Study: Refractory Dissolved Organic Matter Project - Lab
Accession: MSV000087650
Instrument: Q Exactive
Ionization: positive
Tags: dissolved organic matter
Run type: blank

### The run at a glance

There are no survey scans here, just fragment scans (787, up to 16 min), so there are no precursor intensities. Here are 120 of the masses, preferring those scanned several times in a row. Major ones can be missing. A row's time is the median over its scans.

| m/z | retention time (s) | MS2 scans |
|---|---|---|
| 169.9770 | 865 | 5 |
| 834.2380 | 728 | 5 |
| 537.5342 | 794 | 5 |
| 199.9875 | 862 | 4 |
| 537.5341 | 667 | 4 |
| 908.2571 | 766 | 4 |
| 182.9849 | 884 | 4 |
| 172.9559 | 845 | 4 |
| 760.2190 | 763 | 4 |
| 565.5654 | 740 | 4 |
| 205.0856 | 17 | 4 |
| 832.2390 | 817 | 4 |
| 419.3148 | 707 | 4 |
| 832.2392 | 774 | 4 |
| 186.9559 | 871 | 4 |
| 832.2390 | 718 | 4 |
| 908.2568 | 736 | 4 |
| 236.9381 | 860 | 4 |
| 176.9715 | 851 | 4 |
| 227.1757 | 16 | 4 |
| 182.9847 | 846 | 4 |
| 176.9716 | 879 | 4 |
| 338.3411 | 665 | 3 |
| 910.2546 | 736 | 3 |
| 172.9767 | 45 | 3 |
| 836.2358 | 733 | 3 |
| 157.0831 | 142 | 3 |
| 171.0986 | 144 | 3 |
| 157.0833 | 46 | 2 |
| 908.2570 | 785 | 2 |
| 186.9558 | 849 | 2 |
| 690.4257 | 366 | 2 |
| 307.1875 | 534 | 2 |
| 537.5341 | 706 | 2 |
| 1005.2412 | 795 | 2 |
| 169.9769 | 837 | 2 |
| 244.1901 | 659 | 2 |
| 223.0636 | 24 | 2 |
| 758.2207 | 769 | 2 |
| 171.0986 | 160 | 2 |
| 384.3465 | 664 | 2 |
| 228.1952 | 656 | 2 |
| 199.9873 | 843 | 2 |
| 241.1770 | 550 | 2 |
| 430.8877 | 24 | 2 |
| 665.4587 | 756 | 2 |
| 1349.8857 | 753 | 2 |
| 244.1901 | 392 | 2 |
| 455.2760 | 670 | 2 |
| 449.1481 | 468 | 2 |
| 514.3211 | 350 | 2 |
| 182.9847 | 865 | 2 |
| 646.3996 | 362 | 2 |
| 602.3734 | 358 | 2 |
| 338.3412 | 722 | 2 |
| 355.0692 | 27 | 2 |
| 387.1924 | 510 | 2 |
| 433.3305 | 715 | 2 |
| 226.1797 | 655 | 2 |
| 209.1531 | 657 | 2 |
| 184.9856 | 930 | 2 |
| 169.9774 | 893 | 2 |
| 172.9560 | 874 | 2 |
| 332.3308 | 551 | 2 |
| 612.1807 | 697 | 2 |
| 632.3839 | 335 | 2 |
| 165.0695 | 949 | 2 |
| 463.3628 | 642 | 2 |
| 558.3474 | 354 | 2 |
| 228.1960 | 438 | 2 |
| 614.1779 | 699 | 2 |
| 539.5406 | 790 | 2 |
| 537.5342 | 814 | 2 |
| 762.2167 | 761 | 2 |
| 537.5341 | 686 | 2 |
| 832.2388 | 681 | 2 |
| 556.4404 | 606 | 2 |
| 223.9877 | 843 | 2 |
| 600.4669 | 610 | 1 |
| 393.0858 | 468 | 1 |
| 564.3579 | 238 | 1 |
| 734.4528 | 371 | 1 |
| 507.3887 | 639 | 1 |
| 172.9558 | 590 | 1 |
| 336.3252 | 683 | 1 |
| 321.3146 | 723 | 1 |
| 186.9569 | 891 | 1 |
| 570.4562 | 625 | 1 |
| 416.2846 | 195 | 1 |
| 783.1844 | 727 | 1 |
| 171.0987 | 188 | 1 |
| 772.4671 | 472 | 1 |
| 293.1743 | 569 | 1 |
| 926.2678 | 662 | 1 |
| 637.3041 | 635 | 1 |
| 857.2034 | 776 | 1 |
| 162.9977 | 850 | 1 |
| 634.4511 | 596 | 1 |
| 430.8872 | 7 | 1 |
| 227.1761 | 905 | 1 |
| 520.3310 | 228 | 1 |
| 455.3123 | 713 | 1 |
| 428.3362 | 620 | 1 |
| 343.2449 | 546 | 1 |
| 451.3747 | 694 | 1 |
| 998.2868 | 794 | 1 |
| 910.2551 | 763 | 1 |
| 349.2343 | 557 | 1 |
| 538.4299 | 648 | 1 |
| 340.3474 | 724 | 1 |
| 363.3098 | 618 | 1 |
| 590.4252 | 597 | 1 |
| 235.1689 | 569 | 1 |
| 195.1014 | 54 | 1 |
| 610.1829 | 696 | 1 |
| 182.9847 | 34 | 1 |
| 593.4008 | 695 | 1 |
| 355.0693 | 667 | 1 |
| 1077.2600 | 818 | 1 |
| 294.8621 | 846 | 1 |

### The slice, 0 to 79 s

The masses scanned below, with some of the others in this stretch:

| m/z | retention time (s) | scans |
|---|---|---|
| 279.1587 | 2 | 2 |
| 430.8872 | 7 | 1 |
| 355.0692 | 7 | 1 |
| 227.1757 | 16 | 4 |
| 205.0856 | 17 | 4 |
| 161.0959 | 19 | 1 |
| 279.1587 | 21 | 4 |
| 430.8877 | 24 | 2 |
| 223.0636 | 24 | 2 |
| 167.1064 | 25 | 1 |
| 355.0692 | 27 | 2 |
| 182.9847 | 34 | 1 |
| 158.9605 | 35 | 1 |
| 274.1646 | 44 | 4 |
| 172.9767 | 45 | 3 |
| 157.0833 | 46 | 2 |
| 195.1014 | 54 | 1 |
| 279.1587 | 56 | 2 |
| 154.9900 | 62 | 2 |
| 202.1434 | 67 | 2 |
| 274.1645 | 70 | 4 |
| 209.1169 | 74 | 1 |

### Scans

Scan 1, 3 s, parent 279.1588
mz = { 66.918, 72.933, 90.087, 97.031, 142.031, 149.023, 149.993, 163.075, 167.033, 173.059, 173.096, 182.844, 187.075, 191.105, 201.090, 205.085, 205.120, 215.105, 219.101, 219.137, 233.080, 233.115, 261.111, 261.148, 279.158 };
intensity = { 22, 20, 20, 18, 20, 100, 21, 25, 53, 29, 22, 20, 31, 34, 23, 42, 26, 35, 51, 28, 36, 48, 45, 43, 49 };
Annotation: Likely formula C16H22O4 ([M+H]+, ion C16H23O4+).
Candidates for C16H22O4 [M+H]+, with the chance of each: Octyl hydrogen phthalate, CCCCCCCCOC(=O)c1ccccc1C(=O)O, p=4%; MEHP, CCCCC(CC)COC(=O)c1ccccc1C(=O)O, p=3%; Diisobutyl phthalate, CC(C)COC(=O)c1ccccc1C(=O)OCC(C)C, p=3%; not listed, p=90%
Peak assignments: 149.023: C8H5O3+; 163.075: C10H11O2+; 167.033: C8H7O4+; 191.105: C12H15O2+ (C4H8O2 lost); 201.090: C13H13O2+; 205.085: C12H13O3+ (C4H10O lost); 205.120: C13H17O2+ (C3H6O2 lost); 219.101: C13H15O3+ (C3H8O lost); 219.137: C14H19O2+ (C2H4O2 lost); 233.115: C14H17O3+ (C2H6O lost); 261.148: C16H21O3+ (H2O lost); 279.158: precursor

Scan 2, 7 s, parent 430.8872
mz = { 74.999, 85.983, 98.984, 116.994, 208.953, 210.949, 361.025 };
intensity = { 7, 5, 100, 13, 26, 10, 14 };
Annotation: Likely inorganic or metal-containing ion.

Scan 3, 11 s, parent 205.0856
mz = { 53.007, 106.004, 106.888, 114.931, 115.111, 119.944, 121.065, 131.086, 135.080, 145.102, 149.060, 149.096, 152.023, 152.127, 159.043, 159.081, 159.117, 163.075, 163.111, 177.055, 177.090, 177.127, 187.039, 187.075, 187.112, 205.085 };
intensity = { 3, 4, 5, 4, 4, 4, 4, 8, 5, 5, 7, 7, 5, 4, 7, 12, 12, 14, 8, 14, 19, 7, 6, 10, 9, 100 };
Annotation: Composition C12H13O3+; not identified further. This scan alone may not settle the call.

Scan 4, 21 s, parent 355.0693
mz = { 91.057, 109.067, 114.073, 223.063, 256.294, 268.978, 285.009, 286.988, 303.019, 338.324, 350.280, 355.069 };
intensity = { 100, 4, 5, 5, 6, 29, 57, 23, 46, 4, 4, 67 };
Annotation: Likely siloxane background ion. This scan alone may not settle the call.

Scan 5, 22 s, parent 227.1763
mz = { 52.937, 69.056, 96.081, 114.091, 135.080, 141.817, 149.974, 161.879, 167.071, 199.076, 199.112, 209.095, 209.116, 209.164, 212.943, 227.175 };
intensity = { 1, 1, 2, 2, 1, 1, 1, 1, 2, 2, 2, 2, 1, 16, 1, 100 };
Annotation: Losses from the precursor: H2O to 209.164. By mass alone: 114.091 C6H12NO+, 96.081 C6H10N+. No formula scored well. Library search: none.

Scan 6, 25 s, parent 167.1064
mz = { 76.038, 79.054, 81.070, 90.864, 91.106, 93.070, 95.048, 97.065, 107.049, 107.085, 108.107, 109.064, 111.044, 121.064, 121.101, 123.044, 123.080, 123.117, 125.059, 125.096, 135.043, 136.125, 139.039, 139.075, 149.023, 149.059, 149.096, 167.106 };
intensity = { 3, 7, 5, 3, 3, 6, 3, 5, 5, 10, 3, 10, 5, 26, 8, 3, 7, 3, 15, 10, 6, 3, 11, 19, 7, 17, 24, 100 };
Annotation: Likely formula C10H14O2 ([M+H]+, ion C10H15O2+).
Peak assignments: 79.054: C6H7+ (C4H8O2 lost); 81.070: C6H9+ (C4H6O2 lost); 93.070: C7H9+ (C3H6O2 lost); 95.048: C6H7O+ (C4H8O lost); 97.065: C6H9O+ (C4H6O lost); 107.049: C7H7O+ (C3H8O lost); 107.085: C8H11+ (C2H4O2 lost); 109.064: C7H9O+ (C3H6O lost); 111.044: C6H7O2+ (C4H8 lost); 121.064: C8H9O+ (C2H6O lost); 121.101: C9H13+ (CH2O2 lost); 123.044: C7H7O2+ (C3H8 lost); 123.080: C8H11O+ (C2H4O lost); 123.117: C9H15+ (CO2 lost); 125.059: C7H9O2+ (C3H6 lost); 125.096: C8H13O+ (C2H2O lost); 139.075: C8H11O2+ (C2H4 lost); 149.096: C10H13O+ (H2O lost); 167.106: precursor

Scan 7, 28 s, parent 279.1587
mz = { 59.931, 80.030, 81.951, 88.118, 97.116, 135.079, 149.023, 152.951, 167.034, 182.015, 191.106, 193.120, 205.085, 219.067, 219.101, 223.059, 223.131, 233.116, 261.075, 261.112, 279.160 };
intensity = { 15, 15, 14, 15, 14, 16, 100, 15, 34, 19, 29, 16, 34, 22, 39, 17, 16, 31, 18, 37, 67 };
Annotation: Composition C16H23O4+; not identified further. Likely class: Benzene and substituted derivatives.
Candidates for C16H22O4 [M+H]+, with the chance of each: Dibutyl phthalate, CCCCOC(=O)c1ccccc1C(=O)OCCCC, p=5%; Diisobutyl phthalate, CC(C)COC(=O)c1ccccc1C(=O)OCC(C)C, p=4%; 2-Methyl butyl propyl phthalate, CCCOC(=O)c1ccccc1C(=O)OCC(C)CC, p=3%; Octyl hydrogen phthalate, CCCCCCCCOC(=O)c1ccccc1C(=O)O, p=3%; not listed, p=85%
Peak assignments: 135.079: C9H11O+; 149.023: C8H5O3+; 167.034: C8H7O4+; 191.106: C12H15O2+ (C4H8O2 lost); 205.085: C12H13O3+ (C4H10O lost); 219.101: C13H15O3+ (C3H8O lost); 233.116: C14H17O3+ (C2H6O lost); 279.160: precursor

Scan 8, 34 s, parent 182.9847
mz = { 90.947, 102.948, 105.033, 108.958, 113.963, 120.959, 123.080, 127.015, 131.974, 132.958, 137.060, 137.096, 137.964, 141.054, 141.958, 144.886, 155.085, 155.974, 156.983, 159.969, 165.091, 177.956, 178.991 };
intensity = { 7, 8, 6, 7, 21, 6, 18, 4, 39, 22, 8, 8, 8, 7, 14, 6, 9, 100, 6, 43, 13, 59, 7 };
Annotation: Likely inorganic or metal-containing ion.

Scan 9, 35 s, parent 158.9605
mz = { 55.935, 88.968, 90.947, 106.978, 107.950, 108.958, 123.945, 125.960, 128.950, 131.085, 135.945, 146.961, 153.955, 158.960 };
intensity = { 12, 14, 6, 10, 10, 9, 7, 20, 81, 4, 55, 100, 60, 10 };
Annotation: Likely inorganic or metal-containing ion.

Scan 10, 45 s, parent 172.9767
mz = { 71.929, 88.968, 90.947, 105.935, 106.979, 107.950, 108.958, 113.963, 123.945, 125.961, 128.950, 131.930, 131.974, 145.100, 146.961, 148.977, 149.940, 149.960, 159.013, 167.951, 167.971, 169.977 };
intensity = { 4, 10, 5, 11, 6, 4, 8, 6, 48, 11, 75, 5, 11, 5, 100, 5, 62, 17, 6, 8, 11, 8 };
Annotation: Likely inorganic or metal-containing ion.

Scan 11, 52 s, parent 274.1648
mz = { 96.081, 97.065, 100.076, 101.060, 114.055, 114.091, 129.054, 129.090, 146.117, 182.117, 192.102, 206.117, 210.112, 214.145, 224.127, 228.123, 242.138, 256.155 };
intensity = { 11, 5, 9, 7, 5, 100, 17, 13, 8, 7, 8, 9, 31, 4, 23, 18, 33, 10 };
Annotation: [M+H]+ of C13H23NO5; a weak lead is 6-[(6-methoxy-6-oxohexyl)amino]-6-oxohexanoic acid, COC(=O)CCCCCNC(=O)CCCCC(=O)O or something close to it.
Candidates for C13H23NO5 [M+H]+, with the chance of each: 6-[(6-methoxy-6-oxohexyl)amino]-6-oxohexanoic acid, COC(=O)CCCCCNC(=O)CCCCC(=O)O, p=17%; O=C(O)CCCCCNC(=O)CCCCCC(=O)O (in silico), p=4%; not listed, p=79%
Peak assignments: 96.081: C6H10N+; 97.065: C6H9O+; 100.076: C5H10NO+; 101.060: C5H9O2+; 114.055: C5H8NO2+; 114.091: C6H12NO+; 129.054: C6H9O3+; 129.090: C7H13O2+; 146.117: C7H16NO2+; 182.117: C10H16NO2+ (C3H8O3 lost); 192.102: C11H14NO2+; 206.117: C12H16NO2+; 210.112: C11H16NO3+; 224.127: C12H18NO3+; 228.123: C11H18NO4+ (C2H6O lost); 242.138: C12H20NO4+ (CH4O lost)

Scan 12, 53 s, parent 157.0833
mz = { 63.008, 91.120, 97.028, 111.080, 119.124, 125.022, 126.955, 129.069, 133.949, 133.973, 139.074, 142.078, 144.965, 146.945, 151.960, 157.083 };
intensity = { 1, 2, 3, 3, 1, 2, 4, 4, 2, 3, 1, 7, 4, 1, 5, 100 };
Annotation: No formula scored well. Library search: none.

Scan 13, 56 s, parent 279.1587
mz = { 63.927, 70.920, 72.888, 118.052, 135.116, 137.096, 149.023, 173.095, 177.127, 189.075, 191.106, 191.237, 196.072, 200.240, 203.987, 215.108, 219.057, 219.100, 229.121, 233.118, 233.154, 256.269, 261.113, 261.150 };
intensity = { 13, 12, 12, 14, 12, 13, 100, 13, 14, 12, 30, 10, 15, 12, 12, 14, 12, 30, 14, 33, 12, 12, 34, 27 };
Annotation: Likely formula C16H22O4 ([M+H]+, ion C16H23O4+).

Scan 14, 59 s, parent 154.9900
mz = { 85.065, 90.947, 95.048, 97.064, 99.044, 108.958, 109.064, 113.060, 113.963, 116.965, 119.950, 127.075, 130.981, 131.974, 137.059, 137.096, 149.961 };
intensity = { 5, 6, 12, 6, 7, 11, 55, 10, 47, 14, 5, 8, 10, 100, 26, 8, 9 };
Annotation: Likely inorganic or metal-containing ion.

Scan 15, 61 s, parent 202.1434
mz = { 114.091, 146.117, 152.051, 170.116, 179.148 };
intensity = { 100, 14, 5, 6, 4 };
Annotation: Likely formula C10H19NO3 ([M+H]+, ion C10H20NO3+). This scan alone may not settle the call.
Peak assignments: 114.091: C6H12NO+ (C4H8O2 lost); 146.117: C7H16NO2+ (C3H4O lost)

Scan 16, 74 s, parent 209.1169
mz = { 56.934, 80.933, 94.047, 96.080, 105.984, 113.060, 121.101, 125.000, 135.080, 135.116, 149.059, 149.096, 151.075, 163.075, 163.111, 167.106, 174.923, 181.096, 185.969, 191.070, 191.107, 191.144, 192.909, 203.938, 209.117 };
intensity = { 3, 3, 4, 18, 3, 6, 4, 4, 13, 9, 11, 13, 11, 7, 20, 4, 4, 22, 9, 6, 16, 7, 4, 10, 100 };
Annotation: Composition C12H17O3+; not identified further.
Peak assignments: 113.060: C6H9O2+ (C6H8O lost); 121.101: C9H13+ (C3H4O3 lost); 135.080: C9H11O+ (C3H6O2 lost); 135.116: C10H15+ (C2H2O3 lost); 149.059: C9H9O2+ (C3H8O lost); 149.096: C10H13O+ (C2H4O2 lost); 151.075: C9H11O2+ (C3H6O lost); 163.075: C10H11O2+ (C2H6O lost); 163.111: C11H15O+ (CH2O2 lost); 167.106: C10H15O2+ (C2H2O lost); 191.107: C12H15O2+ (H2O lost); 209.117: precursor

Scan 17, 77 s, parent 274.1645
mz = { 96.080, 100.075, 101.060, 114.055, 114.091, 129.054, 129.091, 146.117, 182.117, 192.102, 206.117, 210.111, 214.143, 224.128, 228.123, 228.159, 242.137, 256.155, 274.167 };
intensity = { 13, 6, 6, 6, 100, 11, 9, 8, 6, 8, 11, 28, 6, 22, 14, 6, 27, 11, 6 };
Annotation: [M+H]+ of C13H23NO5; a weak lead is 6-[(6-methoxy-6-oxohexyl)amino]-6-oxohexanoic acid, COC(=O)CCCCCNC(=O)CCCCC(=O)O or something close to it.
Candidates for C13H23NO5 [M+H]+, with the chance of each: 6-[(6-methoxy-6-oxohexyl)amino]-6-oxohexanoic acid, COC(=O)CCCCCNC(=O)CCCCC(=O)O, p=17%; O=C(O)CCCCCNC(=O)CCCCCC(=O)O (in silico), p=4%; not listed, p=79%
Peak assignments: 96.080: C6H10N+; 100.075: C5H10NO+; 101.060: C5H9O2+; 114.055: C5H8NO2+; 114.091: C6H12NO+; 129.054: C6H9O3+; 129.091: C7H13O2+; 146.117: C7H16NO2+; 182.117: C10H16NO2+ (C3H8O3 lost); 192.102: C11H14NO2+; 206.117: C12H16NO2+; 210.111: C11H16NO3+; 214.143: C11H20NO3+ (C2H4O2 lost); 224.128: C12H18NO3+; 228.123: C11H18NO4+ (C2H6O lost); 228.159: C12H22NO3+ (CH2O2 lost); 242.137: C12H20NO4+ (CH4O lost)

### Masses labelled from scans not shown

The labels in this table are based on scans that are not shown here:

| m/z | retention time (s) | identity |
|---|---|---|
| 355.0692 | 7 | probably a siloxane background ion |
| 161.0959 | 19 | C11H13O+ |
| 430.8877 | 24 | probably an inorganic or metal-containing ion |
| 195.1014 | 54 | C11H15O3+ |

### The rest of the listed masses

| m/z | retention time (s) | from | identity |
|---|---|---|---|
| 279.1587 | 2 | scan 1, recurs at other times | probably C16H22O4 [M+H]+ (perhaps background, or a peak's tail) |
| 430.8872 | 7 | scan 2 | probably an inorganic or metal-containing ion |
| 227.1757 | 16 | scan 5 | unlabelled |
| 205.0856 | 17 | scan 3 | probably C12H13O3+ |
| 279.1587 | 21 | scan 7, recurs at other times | C16H23O4+ (perhaps background, or a peak's tail) |
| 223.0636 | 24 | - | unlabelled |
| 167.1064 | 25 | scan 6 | probably C10H14O2 [M+H]+ |
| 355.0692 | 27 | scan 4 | probably a siloxane background ion |
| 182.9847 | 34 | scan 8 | probably an inorganic or metal-containing ion |
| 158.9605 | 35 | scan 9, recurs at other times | probably an inorganic or metal-containing ion (perhaps background, or a peak's tail) |
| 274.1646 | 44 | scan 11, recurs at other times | tentatively 6-[(6-methoxy-6-oxohexyl)amino]-6-oxohexanoic acid or an isomer, C13H23NO5 [M+H]+, usually a lab contaminant (perhaps background, or a peak's tail) |
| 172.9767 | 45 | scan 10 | probably an inorganic or metal-containing ion |
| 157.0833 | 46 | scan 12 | unlabelled |
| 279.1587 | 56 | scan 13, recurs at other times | probably C16H22O4 [M+H]+ (perhaps background, or a peak's tail) |
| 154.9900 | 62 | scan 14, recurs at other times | probably an inorganic or metal-containing ion (perhaps background, or a peak's tail) |
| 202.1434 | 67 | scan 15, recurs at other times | probably C10H19NO3 [M+H]+ (perhaps background, or a peak's tail) |
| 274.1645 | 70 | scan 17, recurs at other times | tentatively 6-[(6-methoxy-6-oxohexyl)amino]-6-oxohexanoic acid or an isomer, C13H23NO5 [M+H]+, usually a lab contaminant (perhaps background, or a peak's tail) |
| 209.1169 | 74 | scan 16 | C12H17O3+ |